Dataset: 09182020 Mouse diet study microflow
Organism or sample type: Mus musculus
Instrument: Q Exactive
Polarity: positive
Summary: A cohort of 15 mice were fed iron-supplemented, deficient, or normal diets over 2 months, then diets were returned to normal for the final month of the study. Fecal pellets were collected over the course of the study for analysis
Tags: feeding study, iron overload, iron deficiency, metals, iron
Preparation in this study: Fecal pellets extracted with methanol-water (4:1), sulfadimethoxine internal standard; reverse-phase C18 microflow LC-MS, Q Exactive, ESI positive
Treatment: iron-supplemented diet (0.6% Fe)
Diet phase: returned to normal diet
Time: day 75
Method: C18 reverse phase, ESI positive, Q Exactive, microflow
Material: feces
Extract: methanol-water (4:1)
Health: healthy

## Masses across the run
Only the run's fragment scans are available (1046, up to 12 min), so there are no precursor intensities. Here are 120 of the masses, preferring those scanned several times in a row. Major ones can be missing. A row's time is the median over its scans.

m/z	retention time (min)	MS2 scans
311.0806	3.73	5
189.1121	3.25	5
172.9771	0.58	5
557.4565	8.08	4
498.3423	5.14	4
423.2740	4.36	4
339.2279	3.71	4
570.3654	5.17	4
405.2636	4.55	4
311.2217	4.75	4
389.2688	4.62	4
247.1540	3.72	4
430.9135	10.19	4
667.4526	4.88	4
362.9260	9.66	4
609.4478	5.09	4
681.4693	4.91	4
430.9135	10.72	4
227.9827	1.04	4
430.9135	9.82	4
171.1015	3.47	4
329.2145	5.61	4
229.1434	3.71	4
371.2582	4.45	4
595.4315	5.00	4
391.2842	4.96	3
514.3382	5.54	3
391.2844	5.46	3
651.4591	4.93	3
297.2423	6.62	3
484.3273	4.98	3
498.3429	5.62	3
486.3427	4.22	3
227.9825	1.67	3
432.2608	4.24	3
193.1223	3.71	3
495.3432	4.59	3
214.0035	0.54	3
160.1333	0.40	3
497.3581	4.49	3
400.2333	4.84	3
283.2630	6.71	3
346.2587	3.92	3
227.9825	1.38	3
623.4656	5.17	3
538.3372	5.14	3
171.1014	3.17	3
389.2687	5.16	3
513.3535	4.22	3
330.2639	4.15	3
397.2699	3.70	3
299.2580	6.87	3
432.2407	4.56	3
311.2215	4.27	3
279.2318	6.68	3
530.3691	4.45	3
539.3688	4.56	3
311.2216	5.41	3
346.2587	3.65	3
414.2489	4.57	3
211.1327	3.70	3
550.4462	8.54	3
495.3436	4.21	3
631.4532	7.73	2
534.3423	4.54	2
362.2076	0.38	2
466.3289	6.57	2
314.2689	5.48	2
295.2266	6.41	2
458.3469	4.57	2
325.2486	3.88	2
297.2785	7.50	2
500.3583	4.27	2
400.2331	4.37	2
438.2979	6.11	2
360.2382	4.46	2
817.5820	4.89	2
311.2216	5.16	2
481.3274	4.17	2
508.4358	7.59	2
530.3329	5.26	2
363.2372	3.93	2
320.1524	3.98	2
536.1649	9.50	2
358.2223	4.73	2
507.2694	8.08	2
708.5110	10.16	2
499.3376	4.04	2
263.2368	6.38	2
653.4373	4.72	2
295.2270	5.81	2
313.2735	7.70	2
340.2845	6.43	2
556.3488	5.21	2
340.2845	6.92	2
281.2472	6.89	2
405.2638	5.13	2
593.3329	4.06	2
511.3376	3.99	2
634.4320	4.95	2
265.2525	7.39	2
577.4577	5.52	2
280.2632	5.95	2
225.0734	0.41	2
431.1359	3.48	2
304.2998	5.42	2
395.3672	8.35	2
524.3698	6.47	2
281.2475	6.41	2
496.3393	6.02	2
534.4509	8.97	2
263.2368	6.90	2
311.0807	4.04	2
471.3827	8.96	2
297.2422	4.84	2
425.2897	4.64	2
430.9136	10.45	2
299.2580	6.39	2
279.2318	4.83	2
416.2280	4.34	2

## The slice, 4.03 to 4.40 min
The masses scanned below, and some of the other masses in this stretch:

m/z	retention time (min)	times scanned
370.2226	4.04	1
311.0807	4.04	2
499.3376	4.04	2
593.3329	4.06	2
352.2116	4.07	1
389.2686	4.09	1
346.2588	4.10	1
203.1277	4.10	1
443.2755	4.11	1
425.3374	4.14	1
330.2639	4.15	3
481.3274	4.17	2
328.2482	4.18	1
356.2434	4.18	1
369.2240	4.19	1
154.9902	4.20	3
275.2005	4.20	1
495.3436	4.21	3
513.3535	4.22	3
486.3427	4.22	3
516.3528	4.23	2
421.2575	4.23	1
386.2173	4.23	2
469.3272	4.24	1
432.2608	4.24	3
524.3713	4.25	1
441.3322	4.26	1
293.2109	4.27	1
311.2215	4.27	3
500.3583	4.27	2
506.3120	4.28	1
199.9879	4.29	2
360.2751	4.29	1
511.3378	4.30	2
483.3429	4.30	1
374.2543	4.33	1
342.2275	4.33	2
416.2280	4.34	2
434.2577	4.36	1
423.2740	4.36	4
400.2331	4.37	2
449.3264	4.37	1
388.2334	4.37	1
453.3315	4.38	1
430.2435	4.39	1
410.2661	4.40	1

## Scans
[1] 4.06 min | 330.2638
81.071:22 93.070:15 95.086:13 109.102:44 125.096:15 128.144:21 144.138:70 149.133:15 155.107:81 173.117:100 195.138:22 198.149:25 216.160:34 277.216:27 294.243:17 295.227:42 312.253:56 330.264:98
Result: Composition C18H36NO4+; not identified further. Estimated probability 1.00.
Fragment ions: 330.264 = C18H36NO4+ precursor; 312.253 = C18H34NO3+ loss of H2O; 295.227 = C18H31O3+ loss of H2O + NH3; 294.243 = C18H32NO2+ loss of 2 H2O; 277.216 = C18H29O2+ loss of 2 H2O + NH3; 216.160 = C11H22NO3+ loss of C7H14O; 198.149 = C11H20NO2+ loss of C7H16O2; 173.117 = C9H17O3+ loss of C9H19NO; 155.107 = C9H15O2+ loss of C9H21NO2; 149.133 = C11H17+; 144.138 = C8H18NO+ loss of C10H18O3; 128.144 = C8H18N+; 125.096 = C8H13O+; 109.102 = C8H13+; 95.086 = C7H11+; 93.070 = C7H9+; 81.071 = C6H9+

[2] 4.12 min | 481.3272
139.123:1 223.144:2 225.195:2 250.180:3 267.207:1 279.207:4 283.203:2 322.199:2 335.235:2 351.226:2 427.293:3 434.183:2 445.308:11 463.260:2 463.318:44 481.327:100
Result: Level 4: C26H45N2O6+.
Fragment ions: 481.327 = C26H45N2O6+ precursor; 463.318 = C26H43N2O5+ loss of H2O; 445.308 = C26H41N2O4+ loss of 2 H2O; 335.235 = C19H31N2O3+ loss of C7H14O3; 279.207 = C16H27N2O2+; 250.180 = C15H24NO2+; 223.144 = C12H19N2O2+

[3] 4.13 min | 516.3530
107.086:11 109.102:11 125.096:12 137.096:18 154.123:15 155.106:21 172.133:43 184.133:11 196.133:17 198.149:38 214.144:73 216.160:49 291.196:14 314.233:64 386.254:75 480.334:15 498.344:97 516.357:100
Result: Ion formula probably C27H50NO8+. Estimated probability 0.88.
Fragment ions: 516.357 = C27H50NO8+ precursor; 498.344 = C27H48NO7+ loss of H2O; 480.334 = C27H46NO6+ loss of 2 H2O; 386.254 = C20H36NO6+ loss of C7H14O2; 314.233 = C17H32NO4+; 216.160 = C11H22NO3+; 214.144 = C11H20NO3+; 198.149 = C11H20NO2+; 196.133 = C11H18NO2+; 184.133 = C10H18NO2+; 172.133 = C9H18NO2+; 155.106 = C9H15O2+; 154.123 = C9H16NO+; 137.096 = C9H13O+; 125.096 = C8H13O+; 109.102 = C8H13+; 107.086 = C8H11+

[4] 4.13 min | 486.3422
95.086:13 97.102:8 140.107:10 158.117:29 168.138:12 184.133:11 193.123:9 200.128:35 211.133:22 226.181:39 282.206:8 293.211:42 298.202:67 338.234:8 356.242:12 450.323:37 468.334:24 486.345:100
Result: Ion formula probably C26H48NO7+. Estimated probability 0.51.
Fragment ions: 486.345 = C26H48NO7+ precursor; 468.334 = C26H46NO6+ loss of H2O; 450.323 = C26H44NO5+ loss of 2 H2O; 338.234 = C19H32NO4+ loss of C7H16O3; 298.202 = C16H28NO4+ loss of C10H20O3; 293.211 = C18H29O3+ loss of C8H19NO4; 282.206 = C16H28NO3+; 226.181 = C13H24NO2+; 211.133 = C12H19O3+; 200.128 = C10H18NO3+; 193.123 = C12H17O2+; 184.133 = C10H18NO2+; 168.138 = C10H18NO+; 158.117 = C8H16NO2+; 140.107 = C8H14NO+; 97.102 = C7H13+; 95.086 = C7H11+

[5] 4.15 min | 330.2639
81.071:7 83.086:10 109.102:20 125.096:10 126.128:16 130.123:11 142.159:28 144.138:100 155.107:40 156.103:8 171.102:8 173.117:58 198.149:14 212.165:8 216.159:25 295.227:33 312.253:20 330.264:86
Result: Composition C18H36NO4+; not identified further. Estimated probability 1.00.
Fragment ions: 330.264 = C18H36NO4+ precursor; 312.253 = C18H34NO3+ loss of H2O; 216.159 = C11H22NO3+ loss of C7H14O; 212.165 = C12H22NO2+ loss of C6H14O2; 198.149 = C11H20NO2+ loss of C7H16O2; 173.117 = C9H17O3+ loss of C9H19NO; 171.102 = C9H15O3+ loss of C9H21NO; 156.103 = C8H14NO2+ loss of C10H22O2; 155.107 = C9H15O2+ loss of C9H21NO2; 144.138 = C8H18NO+ loss of C10H18O3; 142.159 = C9H20N+ loss of C9H16O4; 130.123 = C7H16NO+; 126.128 = C8H16N+; 125.096 = C8H13O+; 109.102 = C8H13+; 83.086 = C6H11+; 81.071 = C6H9+

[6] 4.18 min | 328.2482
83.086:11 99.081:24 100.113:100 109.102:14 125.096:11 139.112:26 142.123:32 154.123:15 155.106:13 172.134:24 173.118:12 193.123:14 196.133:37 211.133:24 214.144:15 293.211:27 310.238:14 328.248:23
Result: Composition C18H34NO4+; not identified further. Estimated probability 0.97.
Fragment ions: 328.248 = C18H34NO4+ precursor; 310.238 = C18H32NO3+ loss of H2O; 293.211 = C18H29O3+ loss of H2O + NH3; 214.144 = C11H20NO3+ loss of C7H14O; 211.133 = C12H19O3+ loss of C6H15NO; 196.133 = C11H18NO2+ loss of C7H16O2; 173.118 = C9H17O3+ loss of C9H17NO; 172.134 = C9H18NO2+ loss of C9H16O2; 155.106 = C9H15O2+ loss of C9H19NO2; 154.123 = C9H16NO+ loss of C9H18O3; 142.123 = C8H16NO+ loss of C10H18O3; 139.112 = C9H15O+ loss of C9H19NO3; 125.096 = C8H13O+; 109.102 = C8H13+; 100.113 = C6H14N+; 99.081 = C6H11O+; 83.086 = C6H11+

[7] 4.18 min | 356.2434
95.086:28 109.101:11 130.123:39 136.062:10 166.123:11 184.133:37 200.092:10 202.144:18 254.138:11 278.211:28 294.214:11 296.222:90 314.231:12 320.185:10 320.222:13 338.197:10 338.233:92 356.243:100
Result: Composition C19H34NO5+; not identified further. Estimated probability 0.99.
Fragment ions: 356.243 = C19H34NO5+ precursor; 338.233 = C19H32NO4+ loss of H2O; 296.222 = C17H30NO3+ loss of C2H4O2; 202.144 = C10H20NO3+ loss of C9H14O2; 200.092 = C9H14NO4+ loss of C10H20O; 184.133 = C10H18NO2+ loss of C9H16O3; 166.123 = C10H16NO+ loss of C9H18O4; 136.062 = C4H10NO4+; 130.123 = C7H16NO+; 109.101 = C8H13+; 95.086 = C7H11+

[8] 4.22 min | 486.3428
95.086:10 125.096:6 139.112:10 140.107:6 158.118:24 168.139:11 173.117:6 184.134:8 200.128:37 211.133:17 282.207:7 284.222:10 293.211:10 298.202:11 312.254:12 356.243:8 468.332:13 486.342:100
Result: Ion formula probably C26H48NO7+. Estimated probability 0.51.
Fragment ions: 486.342 = C26H48NO7+ precursor; 468.332 = C26H46NO6+ loss of H2O; 356.243 = C19H34NO5+ loss of C7H14O2; 312.254 = C18H34NO3+ loss of C8H14O4; 298.202 = C16H28NO4+ loss of C10H20O3; 293.211 = C18H29O3+ loss of C8H19NO4; 284.222 = C16H30NO3+; 282.207 = C16H28NO3+; 211.133 = C12H19O3+; 200.128 = C10H18NO3+; 184.134 = C10H18NO2+; 173.117 = C9H17O3+; 168.139 = C10H18NO+; 158.118 = C8H16NO2+; 140.107 = C8H14NO+; 139.112 = C9H15O+; 125.096 = C8H13O+; 95.086 = C7H11+

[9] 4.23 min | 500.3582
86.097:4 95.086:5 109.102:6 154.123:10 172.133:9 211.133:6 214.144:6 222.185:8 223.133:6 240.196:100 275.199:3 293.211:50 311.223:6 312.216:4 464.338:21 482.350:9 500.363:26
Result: Composition C27H50NO7+; not identified further. Estimated probability 0.96.
Fragment ions: 500.363 = C27H50NO7+ precursor; 482.350 = C27H48NO6+ loss of H2O; 464.338 = C27H46NO5+ loss of 2 H2O; 311.223 = C18H31O4+ loss of C9H19NO3; 293.211 = C18H29O3+; 240.196 = C14H26NO2+; 223.133 = C13H19O3+; 222.185 = C14H24NO+; 214.144 = C11H20NO3+; 211.133 = C12H19O3+; 172.133 = C9H18NO2+; 154.123 = C9H16NO+; 109.102 = C8H13+; 95.086 = C7H11+

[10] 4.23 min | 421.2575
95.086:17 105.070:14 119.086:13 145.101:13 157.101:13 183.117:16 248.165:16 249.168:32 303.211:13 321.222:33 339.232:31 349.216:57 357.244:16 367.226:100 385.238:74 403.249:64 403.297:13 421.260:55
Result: Composition C24H37O6+; not identified further. Estimated probability 1.00.
Fragment ions: 421.260 = C24H37O6+ precursor; 403.249 = C24H35O5+ loss of H2O; 385.238 = C24H33O4+ loss of 2 H2O; 357.244 = C23H33O3+ loss of CH2O2 + H2O; 349.216 = C24H29O2+; 339.232 = C23H31O2+; 321.222 = C23H29O+; 183.117 = C14H15+; 157.101 = C12H13+; 145.101 = C11H13+; 119.086 = C9H11+; 105.070 = C8H9+; 95.086 = C7H11+

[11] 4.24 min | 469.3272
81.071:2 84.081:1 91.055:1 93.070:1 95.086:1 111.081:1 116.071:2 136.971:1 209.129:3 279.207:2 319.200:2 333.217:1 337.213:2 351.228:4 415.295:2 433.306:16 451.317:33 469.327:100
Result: Ion formula probably C25H45N2O6+. Estimated probability 0.73.
Fragment ions: 469.327 = C25H45N2O6+ precursor; 451.317 = C25H43N2O5+ loss of H2O; 433.306 = C25H41N2O4+ loss of 2 H2O; 351.228 = C19H31N2O4+ loss of C6H14O2; 337.213 = C18H29N2O4+ loss of C7H16O2; 279.207 = C16H27N2O2+ loss of C9H18O4; 209.129 = C11H17N2O2+; 116.071 = C5H10NO2+; 95.086 = C7H11+; 81.071 = C6H9+

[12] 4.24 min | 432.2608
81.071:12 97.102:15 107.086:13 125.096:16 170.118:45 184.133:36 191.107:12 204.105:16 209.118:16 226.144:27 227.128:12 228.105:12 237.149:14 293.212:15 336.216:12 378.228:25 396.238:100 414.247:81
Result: By mass alone: 125.096 C8H13O+, 107.086 C8H11+, 97.102 C7H13+, 81.071 C6H9+.

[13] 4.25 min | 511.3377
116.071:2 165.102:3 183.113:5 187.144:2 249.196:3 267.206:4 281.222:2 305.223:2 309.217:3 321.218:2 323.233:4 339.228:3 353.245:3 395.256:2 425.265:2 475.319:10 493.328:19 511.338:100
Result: Ion formula probably C27H47N2O7+. A better scan would help confirm this. Estimated probability 0.90.
Fragment ions: 511.338 = C27H47N2O7+ precursor; 493.328 = C27H45N2O6+ loss of H2O; 475.319 = C27H43N2O5+ loss of 2 H2O; 425.265 = C22H37N2O6+ loss of C5H10O; 395.256 = C21H35N2O5+ loss of C6H12O2; 353.245 = C19H33N2O4+ loss of C8H14O3; 339.228 = C18H31N2O4+ loss of C9H16O3; 323.233 = C18H31N2O3+ loss of C9H16O4; 321.218 = C18H29N2O3+ loss of C9H18O4; 309.217 = C17H29N2O3+; 305.223 = C18H29N2O2+; 249.196 = C15H25N2O+; 187.144 = C9H19N2O2+; 183.113 = C9H15N2O2+; 165.102 = C9H13N2O+; 116.071 = C5H10NO2+

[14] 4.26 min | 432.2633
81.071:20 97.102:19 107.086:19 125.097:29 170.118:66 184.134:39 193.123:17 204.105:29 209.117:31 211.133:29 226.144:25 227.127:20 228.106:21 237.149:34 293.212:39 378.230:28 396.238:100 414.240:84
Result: By mass alone: 170.118 C9H16NO2+, 125.097 C8H13O+, 107.086 C8H11+, 97.102 C7H13+, 81.071 C6H9+.

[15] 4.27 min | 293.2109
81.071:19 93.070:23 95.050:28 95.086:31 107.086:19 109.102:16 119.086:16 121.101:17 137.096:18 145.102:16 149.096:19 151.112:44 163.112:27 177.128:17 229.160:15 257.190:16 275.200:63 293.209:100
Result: Neutral losses: 2 H2O to 257.190. By mass alone: 163.112 C11H15O+, 151.112 C10H15O+, 149.096 C10H13O+, 145.102 C11H13+, 137.096 C9H13O+, 119.086 C9H11+, 109.102 C8H13+, 107.086 C8H11+, 95.086 C7H11+, 95.050 C6H7O+, 93.070 C7H9+, 81.071 C6H9+.

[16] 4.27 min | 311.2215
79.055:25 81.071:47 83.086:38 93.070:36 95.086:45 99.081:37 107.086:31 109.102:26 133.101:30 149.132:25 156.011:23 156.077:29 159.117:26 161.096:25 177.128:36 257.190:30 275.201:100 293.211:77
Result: Composition C18H31O4+; not identified further. Estimated probability 1.00.
Fragment ions: 293.211 = C18H29O3+ loss of H2O; 275.201 = C18H27O2+ loss of 2 H2O; 257.190 = C18H25O+ loss of 3 H2O; 177.128 = C12H17O+ loss of C6H14O3; 161.096 = C11H13O+; 159.117 = C12H15+; 149.132 = C11H17+ loss of C7H14O4; 109.102 = C8H13+; 107.086 = C8H11+; 99.081 = C6H11O+; 95.086 = C7H11+; 93.070 = C7H9+; 83.086 = C6H11+; 81.071 = C6H9+; 79.055 = C6H7+

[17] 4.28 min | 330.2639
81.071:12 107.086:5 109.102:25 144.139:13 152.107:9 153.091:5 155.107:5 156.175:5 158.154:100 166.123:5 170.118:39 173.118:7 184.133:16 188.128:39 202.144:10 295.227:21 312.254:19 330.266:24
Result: Likely formula C18H35NO4 ([M+H]+, ion C18H36NO4+). Estimated probability 0.75.
Fragment ions: 330.266 = C18H36NO4+ precursor; 312.254 = C18H34NO3+ loss of H2O; 295.227 = C18H31O3+ loss of H2O + NH3; 202.144 = C10H20NO3+ loss of C8H16O; 188.128 = C9H18NO3+ loss of C9H18O; 184.133 = C10H18NO2+ loss of C8H18O2; 173.118 = C9H17O3+ loss of C9H19NO; 170.118 = C9H16NO2+ loss of C9H20O2; 166.123 = C10H16NO+; 158.154 = C9H20NO+ loss of C9H16O3; 156.175 = C10H22N+ loss of C8H14O4; 155.107 = C9H15O2+ loss of C9H21NO2; 153.091 = C9H13O2+; 152.107 = C9H14NO+; 144.139 = C8H18NO+ loss of C10H18O3; 109.102 = C8H13+; 107.086 = C8H11+; 81.071 = C6H9+

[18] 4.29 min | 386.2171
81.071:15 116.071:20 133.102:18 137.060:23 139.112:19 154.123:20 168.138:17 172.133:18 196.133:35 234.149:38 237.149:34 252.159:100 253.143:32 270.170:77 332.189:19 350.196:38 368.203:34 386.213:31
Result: Composition C19H32NO7+; not identified further. Estimated probability 0.98.
Fragment ions: 270.170 = C14H24NO4+ loss of C5H8O3; 253.143 = C14H21O4+ loss of C5H11NO3; 252.159 = C14H22NO3+ loss of C5H10O4; 237.149 = C14H21O3+ loss of C5H11NO4; 234.149 = C14H20NO2+ loss of C5H12O5; 196.133 = C11H18NO2+ loss of C8H14O5; 172.133 = C9H18NO2+; 168.138 = C10H18NO+; 154.123 = C9H16NO+; 139.112 = C9H15O+; 137.060 = C8H9O2+; 116.071 = C5H10NO2+; 81.071 = C6H9+

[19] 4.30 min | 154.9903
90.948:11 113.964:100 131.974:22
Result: Reads as inorganic or metal-containing ion. Estimated probability 0.80.

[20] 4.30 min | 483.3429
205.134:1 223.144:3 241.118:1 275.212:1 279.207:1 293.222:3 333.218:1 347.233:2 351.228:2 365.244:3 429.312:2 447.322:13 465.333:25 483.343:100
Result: Ion formula probably C26H47N2O6+. Estimated probability 0.59.
Fragment ions: 483.343 = C26H47N2O6+ precursor; 465.333 = C26H45N2O5+ loss of H2O; 447.322 = C26H43N2O4+ loss of 2 H2O; 429.312 = C26H41N2O3+ loss of 3 H2O; 365.244 = C20H33N2O4+ loss of C6H14O2; 351.228 = C19H31N2O4+ loss of C7H16O2; 293.222 = C17H29N2O2+ loss of C9H18O4; 279.207 = C16H27N2O2+; 223.144 = C12H19N2O2+; 205.134 = C12H17N2O+

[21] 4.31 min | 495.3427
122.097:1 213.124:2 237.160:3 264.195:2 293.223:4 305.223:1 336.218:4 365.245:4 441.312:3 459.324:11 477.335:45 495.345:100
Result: Formula only (level 4): C27H46N2O6, [M+H]+.
Fragment ions: 495.345 = C27H47N2O6+ precursor; 477.335 = C27H45N2O5+ loss of H2O; 459.324 = C27H43N2O4+ loss of 2 H2O; 441.312 = C27H41N2O3+ loss of 3 H2O; 365.245 = C20H33N2O4+ loss of C7H14O2; 336.218 = C19H30NO4+ loss of C8H17NO2; 293.223 = C17H29N2O2+; 237.160 = C13H21N2O2+; 213.124 = C10H17N2O3+

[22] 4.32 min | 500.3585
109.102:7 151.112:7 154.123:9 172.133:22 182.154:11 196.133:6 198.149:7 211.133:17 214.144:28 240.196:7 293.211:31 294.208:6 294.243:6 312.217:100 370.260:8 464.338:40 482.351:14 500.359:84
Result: Ion formula probably C27H50NO7+. Estimated probability 0.89.
Fragment ions: 500.359 = C27H50NO7+ precursor; 482.351 = C27H48NO6+ loss of H2O; 464.338 = C27H46NO5+ loss of 2 H2O; 370.260 = C20H36NO5+ loss of C7H14O2; 312.217 = C17H30NO4+ loss of C10H20O3; 294.243 = C18H32NO2+; 294.208 = C17H28NO3+; 293.211 = C18H29O3+; 240.196 = C14H26NO2+; 214.144 = C11H20NO3+; 211.133 = C12H19O3+; 198.149 = C11H20NO2+; 196.133 = C11H18NO2+; 182.154 = C11H20NO+; 172.133 = C9H18NO2+; 154.123 = C9H16NO+; 151.112 = C10H15O+; 109.102 = C8H13+

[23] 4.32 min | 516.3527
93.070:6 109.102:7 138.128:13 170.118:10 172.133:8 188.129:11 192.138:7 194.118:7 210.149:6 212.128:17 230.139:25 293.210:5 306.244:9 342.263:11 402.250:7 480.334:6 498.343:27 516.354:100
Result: Ion formula probably C27H50NO8+. Estimated probability 0.88.
Fragment ions: 516.354 = C27H50NO8+ precursor; 498.343 = C27H48NO7+ loss of H2O; 480.334 = C27H46NO6+ loss of 2 H2O; 402.250 = C20H36NO7+ loss of C7H14O; 306.244 = C19H32NO2+; 230.139 = C11H20NO4+; 212.128 = C11H18NO3+; 210.149 = C12H20NO2+; 194.118 = C11H16NO2+; 192.138 = C12H18NO+; 188.129 = C9H18NO3+; 172.133 = C9H18NO2+; 170.118 = C9H16NO2+; 138.128 = C9H16N+; 109.102 = C8H13+; 93.070 = C7H9+

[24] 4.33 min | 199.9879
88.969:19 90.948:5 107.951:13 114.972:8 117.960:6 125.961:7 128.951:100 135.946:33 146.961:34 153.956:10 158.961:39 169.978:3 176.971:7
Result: Reads as inorganic or metal-containing ion. Estimated probability 0.80.

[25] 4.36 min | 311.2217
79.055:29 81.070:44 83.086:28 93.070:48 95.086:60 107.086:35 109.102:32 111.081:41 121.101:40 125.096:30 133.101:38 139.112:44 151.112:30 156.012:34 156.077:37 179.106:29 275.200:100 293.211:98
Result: Composition C18H31O4+; not identified further. Estimated probability 1.00.
Fragment ions: 151.112 = C10H15O+ loss of C8H16O3; 139.112 = C9H15O+ loss of C9H16O3; 125.096 = C8H13O+ loss of C10H18O3; 111.081 = C7H11O+; 109.102 = C8H13+; 107.086 = C8H11+; 95.086 = C7H11+; 93.070 = C7H9+; 83.086 = C6H11+; 81.070 = C6H9+; 79.055 = C6H7+

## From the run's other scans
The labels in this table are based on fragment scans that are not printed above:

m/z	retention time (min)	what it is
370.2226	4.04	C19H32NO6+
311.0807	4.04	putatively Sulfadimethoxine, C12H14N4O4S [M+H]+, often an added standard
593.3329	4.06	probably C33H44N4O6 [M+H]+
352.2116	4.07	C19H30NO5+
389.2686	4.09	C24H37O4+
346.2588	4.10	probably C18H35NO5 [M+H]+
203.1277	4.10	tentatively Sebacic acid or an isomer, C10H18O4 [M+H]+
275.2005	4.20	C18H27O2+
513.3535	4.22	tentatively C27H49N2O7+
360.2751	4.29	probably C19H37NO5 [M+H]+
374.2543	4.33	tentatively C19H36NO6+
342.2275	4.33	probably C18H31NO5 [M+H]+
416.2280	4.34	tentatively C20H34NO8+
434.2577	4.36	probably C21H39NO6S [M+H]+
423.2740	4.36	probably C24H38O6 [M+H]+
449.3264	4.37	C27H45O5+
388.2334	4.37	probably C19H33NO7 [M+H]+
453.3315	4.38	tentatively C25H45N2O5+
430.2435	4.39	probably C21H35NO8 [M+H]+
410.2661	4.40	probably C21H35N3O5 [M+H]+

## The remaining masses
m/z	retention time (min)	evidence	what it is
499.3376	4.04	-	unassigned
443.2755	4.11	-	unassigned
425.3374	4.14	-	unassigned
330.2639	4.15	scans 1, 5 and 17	probably C18H35NO4 [M+H]+
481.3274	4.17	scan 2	C26H45N2O6+
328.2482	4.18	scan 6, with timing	probably [M+H-H2O]+ of the molecule that gives 346.2588 (C18H35NO5)
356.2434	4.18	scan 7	C19H34NO5+
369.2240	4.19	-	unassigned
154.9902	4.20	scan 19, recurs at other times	probably an inorganic or metal-containing ion (perhaps background, or a peak's tail)
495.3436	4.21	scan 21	probably C27H46N2O6 [M+H]+
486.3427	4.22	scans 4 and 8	tentatively C26H48NO7+
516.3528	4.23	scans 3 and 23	tentatively C27H50NO8+
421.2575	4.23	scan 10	C24H37O6+
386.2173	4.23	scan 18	C19H32NO7+
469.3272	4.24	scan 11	tentatively C25H45N2O6+
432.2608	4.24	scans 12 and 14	unassigned
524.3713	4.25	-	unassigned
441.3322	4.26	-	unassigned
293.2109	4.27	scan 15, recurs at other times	unassigned (perhaps background, or a peak's tail)
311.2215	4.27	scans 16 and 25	C18H31O4+
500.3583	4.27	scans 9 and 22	C27H50NO7+
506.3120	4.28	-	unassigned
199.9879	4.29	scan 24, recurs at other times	probably an inorganic or metal-containing ion (perhaps background, or a peak's tail)
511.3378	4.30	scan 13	tentatively C27H47N2O7+
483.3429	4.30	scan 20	tentatively C26H47N2O6+
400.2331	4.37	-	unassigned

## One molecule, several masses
- At 4.10 min, 2 masses probably come from one molecule, C18H35NO5: 346.2588 [M+H]+ and 328.2482 [M+H-H2O]+.